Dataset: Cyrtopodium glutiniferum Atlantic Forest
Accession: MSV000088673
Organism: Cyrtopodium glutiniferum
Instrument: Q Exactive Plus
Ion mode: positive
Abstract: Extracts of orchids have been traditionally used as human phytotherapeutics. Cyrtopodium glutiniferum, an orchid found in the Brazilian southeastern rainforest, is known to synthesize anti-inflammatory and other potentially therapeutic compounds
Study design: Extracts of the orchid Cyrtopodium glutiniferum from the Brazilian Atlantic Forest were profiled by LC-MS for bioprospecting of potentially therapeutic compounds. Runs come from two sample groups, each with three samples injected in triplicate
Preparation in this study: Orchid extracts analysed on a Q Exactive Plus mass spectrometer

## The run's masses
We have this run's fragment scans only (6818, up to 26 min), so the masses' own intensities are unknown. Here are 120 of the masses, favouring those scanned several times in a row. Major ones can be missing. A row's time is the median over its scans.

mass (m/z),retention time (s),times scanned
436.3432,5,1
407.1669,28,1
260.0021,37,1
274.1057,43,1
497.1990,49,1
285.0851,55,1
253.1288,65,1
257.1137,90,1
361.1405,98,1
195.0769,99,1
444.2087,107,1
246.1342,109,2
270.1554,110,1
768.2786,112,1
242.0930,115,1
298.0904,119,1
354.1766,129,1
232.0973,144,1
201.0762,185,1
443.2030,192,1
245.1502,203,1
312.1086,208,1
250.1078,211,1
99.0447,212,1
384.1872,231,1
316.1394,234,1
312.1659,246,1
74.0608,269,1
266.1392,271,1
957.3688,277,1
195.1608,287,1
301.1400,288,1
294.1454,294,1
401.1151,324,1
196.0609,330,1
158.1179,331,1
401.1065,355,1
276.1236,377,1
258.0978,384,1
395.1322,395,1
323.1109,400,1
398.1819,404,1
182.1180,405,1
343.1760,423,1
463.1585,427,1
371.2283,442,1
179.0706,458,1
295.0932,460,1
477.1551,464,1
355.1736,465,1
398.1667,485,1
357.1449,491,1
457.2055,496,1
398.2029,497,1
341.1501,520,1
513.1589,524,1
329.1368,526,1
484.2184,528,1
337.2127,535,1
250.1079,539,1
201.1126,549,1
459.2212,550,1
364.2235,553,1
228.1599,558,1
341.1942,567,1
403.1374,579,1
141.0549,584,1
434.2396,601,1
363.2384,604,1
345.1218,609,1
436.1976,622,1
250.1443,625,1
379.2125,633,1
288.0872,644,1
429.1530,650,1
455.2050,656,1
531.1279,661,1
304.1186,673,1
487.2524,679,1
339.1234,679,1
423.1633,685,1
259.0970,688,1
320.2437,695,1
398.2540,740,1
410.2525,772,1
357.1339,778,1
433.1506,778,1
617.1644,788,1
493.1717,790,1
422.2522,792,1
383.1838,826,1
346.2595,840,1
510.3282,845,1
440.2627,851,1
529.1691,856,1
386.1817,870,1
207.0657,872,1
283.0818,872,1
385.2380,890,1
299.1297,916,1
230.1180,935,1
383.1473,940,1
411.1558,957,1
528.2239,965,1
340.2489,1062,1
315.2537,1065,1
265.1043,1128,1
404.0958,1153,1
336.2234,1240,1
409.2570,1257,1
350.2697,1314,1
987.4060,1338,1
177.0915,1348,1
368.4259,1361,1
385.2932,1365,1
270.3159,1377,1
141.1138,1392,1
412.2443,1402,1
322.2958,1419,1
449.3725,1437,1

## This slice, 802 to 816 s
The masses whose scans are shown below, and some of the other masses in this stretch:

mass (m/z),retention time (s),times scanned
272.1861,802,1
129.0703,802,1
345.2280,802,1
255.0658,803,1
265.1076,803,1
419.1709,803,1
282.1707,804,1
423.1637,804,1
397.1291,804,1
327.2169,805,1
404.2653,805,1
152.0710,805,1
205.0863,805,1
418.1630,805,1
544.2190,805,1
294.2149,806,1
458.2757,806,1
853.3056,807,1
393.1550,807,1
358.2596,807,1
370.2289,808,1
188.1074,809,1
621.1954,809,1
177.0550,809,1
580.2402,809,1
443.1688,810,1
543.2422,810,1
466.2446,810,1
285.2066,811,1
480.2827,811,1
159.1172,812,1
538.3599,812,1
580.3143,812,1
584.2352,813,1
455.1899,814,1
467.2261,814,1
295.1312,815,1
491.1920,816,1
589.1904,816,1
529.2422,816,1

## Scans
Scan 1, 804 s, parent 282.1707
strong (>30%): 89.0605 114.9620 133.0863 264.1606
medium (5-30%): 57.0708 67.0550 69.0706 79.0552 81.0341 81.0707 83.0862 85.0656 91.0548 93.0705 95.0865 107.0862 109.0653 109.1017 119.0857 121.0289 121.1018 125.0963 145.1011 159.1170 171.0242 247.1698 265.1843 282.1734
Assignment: Composition C15H24NO4+; not identified further.
Fragment ions:
- 282.1734 precursor
- 264.1606 C15H22NO3+
- 159.1170 C12H15+
- 145.1011 C11H13+
- 125.0963 C8H13O+
- 121.1018 C9H13+
- 121.0289 C7H5O2+
- 119.0857 C9H11+
- 109.1017 C8H13+
- 109.0653 C7H9O+
- 107.0862 C8H11+
- 95.0865 C7H11+
- 93.0705 C7H9+
- 91.0548 C7H7+
- 85.0656 C5H9O+
- 83.0862 C6H11+
- 81.0707 C6H9+
- 81.0341 C5H5O+
- 79.0552 C6H7+
- 69.0706 C5H9+
- 67.0550 C5H7+
- 57.0708 C4H9+

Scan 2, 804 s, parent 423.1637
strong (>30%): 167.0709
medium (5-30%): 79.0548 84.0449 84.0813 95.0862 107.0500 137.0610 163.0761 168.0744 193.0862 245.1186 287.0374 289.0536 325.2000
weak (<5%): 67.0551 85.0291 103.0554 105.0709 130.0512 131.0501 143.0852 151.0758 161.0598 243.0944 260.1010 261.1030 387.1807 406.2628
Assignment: Low-mass fragments fit 107.0500 C7H7O+, 95.0862 C7H11+, 84.0813 C5H10N+, 84.0449 C4H6NO+, 79.0548 C6H7+. No confident formula. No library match.

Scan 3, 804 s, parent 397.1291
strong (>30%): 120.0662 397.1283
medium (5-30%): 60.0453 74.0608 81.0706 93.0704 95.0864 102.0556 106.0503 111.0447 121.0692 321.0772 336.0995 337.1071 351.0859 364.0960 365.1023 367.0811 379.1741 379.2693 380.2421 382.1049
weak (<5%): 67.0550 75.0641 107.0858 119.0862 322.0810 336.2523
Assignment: Low-mass fragments fit 120.0662 C4H10NO3+, 119.0862 C9H11+, 111.0447 C6H7O2+, 107.0858 C8H11+, 106.0503 C3H8NO3+, 102.0556 C4H8NO2+, 95.0864 C7H11+, 93.0704 C7H9+, 81.0706 C6H9+, 74.0608 C3H8NO+, 67.0550 C5H7+. No confident formula. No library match.

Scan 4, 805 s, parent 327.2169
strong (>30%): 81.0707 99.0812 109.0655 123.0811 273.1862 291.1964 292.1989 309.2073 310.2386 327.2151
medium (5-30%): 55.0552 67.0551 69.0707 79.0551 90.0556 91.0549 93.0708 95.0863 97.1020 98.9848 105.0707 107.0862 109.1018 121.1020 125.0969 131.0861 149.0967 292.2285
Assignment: Likely formula C18H30O5 ([M+H]+, ion C18H31O5+).
Fragment ions:
- 327.2151 precursor
- 309.2073 C18H29O4+
- 291.1964 C18H27O3+
- 273.1862 C18H25O2+
- 149.0967 C10H13O+
- 131.0861 C10H11+
- 125.0969 C8H13O+
- 123.0811 C8H11O+
- 121.1020 C9H13+
- 109.1018 C8H13+
- 109.0655 C7H9O+
- 107.0862 C8H11+
- 105.0707 C8H9+
- 99.0812 C6H11O+
- 97.1020 C7H13+
- 95.0863 C7H11+
- 93.0708 C7H9+
- 91.0549 C7H7+
- 81.0707 C6H9+
- 79.0551 C6H7+
- 69.0707 C5H9+
- 67.0551 C5H7+
- 55.0552 C4H7+

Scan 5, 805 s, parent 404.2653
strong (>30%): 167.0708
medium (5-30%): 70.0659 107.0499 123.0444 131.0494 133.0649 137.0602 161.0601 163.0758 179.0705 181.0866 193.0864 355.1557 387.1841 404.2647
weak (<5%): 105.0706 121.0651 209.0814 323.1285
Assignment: Ion formula probably C20H38NO7+. This spectrum alone may not be enough to confirm it.
Fragment ions:
- 404.2647 precursor
- 193.0864 C11H13O3+
- 181.0866 C10H13O3+
- 179.0705 C10H11O3+
- 167.0708 C9H11O3+
- 163.0758 C10H11O2+
- 161.0601 C10H9O2+
- 137.0602 C8H9O2+
- 133.0649 C9H9O+
- 131.0494 C9H7O+
- 123.0444 C7H7O2+
- 121.0651 C8H9O+
- 107.0499 C7H7O+
- 105.0706 C8H9+

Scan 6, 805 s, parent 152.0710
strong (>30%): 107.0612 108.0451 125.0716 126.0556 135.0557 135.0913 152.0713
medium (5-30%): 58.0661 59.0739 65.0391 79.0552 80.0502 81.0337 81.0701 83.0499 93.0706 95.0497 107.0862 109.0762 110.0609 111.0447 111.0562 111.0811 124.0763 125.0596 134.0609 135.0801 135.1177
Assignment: Composition C8H10NO2+; not identified further.

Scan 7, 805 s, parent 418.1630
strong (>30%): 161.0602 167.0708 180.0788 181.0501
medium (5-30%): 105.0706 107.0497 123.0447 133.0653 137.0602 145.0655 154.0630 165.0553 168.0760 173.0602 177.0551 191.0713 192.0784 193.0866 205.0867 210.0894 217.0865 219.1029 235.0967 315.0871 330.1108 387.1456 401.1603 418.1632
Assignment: Low-mass fragments fit 123.0447 C7H7O2+, 107.0497 C7H7O+, 105.0706 C8H9+. No confident formula. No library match.

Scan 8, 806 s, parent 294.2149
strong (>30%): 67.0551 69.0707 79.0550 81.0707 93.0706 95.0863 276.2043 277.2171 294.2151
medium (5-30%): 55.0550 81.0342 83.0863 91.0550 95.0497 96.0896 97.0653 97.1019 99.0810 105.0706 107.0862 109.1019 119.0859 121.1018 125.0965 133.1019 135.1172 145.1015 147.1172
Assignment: Ion formula probably C18H29O3+. The selected precursor is its M+1 isotope peak.

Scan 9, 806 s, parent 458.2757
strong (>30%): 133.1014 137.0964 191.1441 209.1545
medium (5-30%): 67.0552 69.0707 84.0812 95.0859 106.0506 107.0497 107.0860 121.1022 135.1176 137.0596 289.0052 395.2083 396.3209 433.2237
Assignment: Ion formula probably C23H40NO8+.
Fragment ions:
- 395.2083 C21H31O7+
- 209.1545 C13H21O2+
- 191.1441 C13H19O+
- 137.0964 C9H13O+
- 137.0596 C8H9O2+
- 135.1176 C10H15+
- 133.1014 C10H13+
- 121.1022 C9H13+
- 107.0860 C8H11+
- 107.0497 C7H7O+
- 106.0506 C3H8NO3+
- 95.0859 C7H11+
- 84.0812 C5H10N+
- 69.0707 C5H9+
- 67.0552 C5H7+

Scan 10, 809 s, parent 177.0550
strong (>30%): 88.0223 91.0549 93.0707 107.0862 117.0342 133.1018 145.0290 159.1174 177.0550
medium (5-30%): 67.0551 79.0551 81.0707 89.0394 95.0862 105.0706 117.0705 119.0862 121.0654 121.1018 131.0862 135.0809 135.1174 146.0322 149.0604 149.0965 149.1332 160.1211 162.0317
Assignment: Likely formula C10H8O3 ([M+H]+, ion C10H9O3+).

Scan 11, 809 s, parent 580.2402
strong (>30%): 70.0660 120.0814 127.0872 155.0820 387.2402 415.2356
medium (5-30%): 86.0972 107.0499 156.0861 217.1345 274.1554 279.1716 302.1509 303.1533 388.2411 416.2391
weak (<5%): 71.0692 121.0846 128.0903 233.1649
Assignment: Low-mass fragments fit 155.0820 C7H11N2O2+, 127.0872 C6H11N2O+, 120.0814 C8H10N+, 107.0499 C7H7O+, 86.0972 C5H12N+. No confident formula. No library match.

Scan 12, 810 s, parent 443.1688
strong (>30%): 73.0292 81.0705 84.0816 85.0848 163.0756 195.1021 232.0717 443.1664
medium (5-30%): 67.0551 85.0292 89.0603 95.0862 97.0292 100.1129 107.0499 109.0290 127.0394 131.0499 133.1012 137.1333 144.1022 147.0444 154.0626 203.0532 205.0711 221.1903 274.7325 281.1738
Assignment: Low-mass fragments fit 144.1022 C7H14NO2+, 137.1333 C10H17+, 127.0394 C6H7O3+, 109.0290 C6H5O2+, 107.0499 C7H7O+, 100.1129 C6H14N+, 97.0292 C5H5O2+, 95.0862 C7H11+, 89.0603 C4H9O2+, 85.0292 C4H5O2+, 84.0816 C5H10N+, 81.0705 C6H9+, 73.0292 C3H5O2+. No confident formula. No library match.

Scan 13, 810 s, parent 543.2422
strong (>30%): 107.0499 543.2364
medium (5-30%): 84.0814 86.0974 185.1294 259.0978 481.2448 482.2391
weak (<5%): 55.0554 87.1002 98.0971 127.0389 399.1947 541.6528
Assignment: Low-mass fragments fit 107.0499 C7H7O+, 98.0971 C6H12N+, 86.0974 C5H12N+, 84.0814 C5H10N+. No confident formula. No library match.

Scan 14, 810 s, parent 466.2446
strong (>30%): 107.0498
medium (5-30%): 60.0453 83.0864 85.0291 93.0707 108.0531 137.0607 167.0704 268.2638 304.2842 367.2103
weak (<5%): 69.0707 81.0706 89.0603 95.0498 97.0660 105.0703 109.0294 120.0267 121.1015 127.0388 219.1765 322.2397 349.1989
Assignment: Ion formula probably C24H36NO8+.
Fragment ions:
- 219.1765 C15H23O+
- 167.0704 C9H11O3+
- 137.0607 C8H9O2+
- 121.1015 C9H13+
- 107.0498 C7H7O+
- 93.0707 C7H9+
- 85.0291 C4H5O2+
- 83.0864 C6H11+
- 81.0706 C6H9+
- 69.0707 C5H9+

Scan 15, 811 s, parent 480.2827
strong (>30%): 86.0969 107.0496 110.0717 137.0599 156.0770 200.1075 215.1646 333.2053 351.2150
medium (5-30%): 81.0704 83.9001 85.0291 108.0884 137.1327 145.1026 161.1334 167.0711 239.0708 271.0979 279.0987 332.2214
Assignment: Low-mass fragments fit 167.0711 C9H11O3+, 161.1334 C12H17+, 137.1327 C10H17+, 110.0717 C5H8N3+, 107.0496 C7H7O+, 86.0969 C5H12N+, 85.0291 C4H5O2+, 81.0704 C6H9+. No confident formula. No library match.

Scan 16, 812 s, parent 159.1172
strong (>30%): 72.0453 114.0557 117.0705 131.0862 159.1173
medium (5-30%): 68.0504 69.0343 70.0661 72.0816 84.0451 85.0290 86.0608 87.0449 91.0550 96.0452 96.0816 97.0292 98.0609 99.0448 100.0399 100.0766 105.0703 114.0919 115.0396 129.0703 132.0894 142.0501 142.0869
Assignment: Losses from the precursor: C2H4 to 131.0862, C3H6 to 117.0705, C5H8 to 91.0550. Low-mass fragments fit 131.0862 C10H11+, 129.0703 C10H9+, 117.0705 C9H9+, 105.0703 C8H9+, 91.0550 C7H7+. No confident formula. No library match.

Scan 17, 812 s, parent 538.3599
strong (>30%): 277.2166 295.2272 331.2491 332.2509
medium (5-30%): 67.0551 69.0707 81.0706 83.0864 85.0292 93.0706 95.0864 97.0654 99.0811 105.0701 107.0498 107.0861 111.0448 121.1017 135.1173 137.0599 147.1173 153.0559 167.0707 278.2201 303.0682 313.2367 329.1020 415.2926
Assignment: Low-mass fragments fit 153.0559 C8H9O3+, 147.1173 C11H15+, 135.1173 C10H15+, 121.1017 C9H13+, 111.0448 C6H7O2+, 107.0861 C8H11+, 107.0498 C7H7O+, 105.0701 C8H9+, 99.0811 C6H11O+, 97.0654 C6H9O+, 95.0864 C7H11+, 93.0706 C7H9+, 85.0292 C4H5O2+, 83.0864 C6H11+, 81.0706 C6H9+, 69.0707 C5H9+. No confident formula. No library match.

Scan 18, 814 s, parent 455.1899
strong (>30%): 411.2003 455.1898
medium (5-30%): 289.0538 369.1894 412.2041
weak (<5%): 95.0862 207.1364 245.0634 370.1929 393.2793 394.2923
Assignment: Likely formula C20H32O10 ([M+Na]+, ion C20H32NaO10+).
Fragment ions:
- 455.1898 precursor
- 411.2003 C19H32NaO8+
- 369.1894 C17H30NaO7+
- 289.0538 C9H14NaO9+
- 207.1364 C11H20NaO2+
- 95.0862 C7H11+

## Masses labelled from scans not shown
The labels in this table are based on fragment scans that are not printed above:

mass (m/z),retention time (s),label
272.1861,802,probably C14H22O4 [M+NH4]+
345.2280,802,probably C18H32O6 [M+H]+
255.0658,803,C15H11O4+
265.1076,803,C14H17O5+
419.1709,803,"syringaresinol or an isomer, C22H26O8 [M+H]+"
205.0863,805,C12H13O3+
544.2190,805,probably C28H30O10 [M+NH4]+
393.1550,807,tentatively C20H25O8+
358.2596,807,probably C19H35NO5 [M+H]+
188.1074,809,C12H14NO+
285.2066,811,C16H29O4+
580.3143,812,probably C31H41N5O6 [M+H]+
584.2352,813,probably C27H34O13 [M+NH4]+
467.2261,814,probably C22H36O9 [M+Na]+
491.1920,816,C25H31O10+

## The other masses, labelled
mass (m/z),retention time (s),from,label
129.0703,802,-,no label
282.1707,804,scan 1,C15H24NO4+
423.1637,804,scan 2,no label
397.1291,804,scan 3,no label
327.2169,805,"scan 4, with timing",probably [M+H-H2O]+ of the molecule that gives 345.2280 (C18H32O6)
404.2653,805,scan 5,tentatively C20H38NO7+
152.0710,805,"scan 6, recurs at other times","probably C8H10NO2+ (perhaps background, or a peak's tail)"
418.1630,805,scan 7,no label
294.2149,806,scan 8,perhaps an isotope peak of C18H29O3+
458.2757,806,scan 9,tentatively C23H40NO8+
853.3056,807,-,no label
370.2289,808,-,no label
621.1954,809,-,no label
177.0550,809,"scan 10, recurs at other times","probably C10H8O3 [M+H]+ (perhaps background, or a peak's tail)"
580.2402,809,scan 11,no label
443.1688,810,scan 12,no label
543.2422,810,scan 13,no label
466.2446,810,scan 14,tentatively C24H36NO8+
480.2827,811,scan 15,no label
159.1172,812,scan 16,no label
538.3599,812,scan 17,no label
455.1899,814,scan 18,probably C20H32O10 [M+Na]+
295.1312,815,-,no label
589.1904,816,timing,probably [M+Na]+ of the molecule that gives 584.2352 (C27H34O13)
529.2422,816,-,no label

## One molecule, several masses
- At 802 s, 2 masses probably come from one molecule, C18H32O6: 345.2280 [M+H]+ and 327.2169 [M+H-H2O]+.
- At 813 s, 2 masses probably come from one molecule, C27H34O13: 584.2352 [M+NH4]+ and 589.1904 [M+Na]+.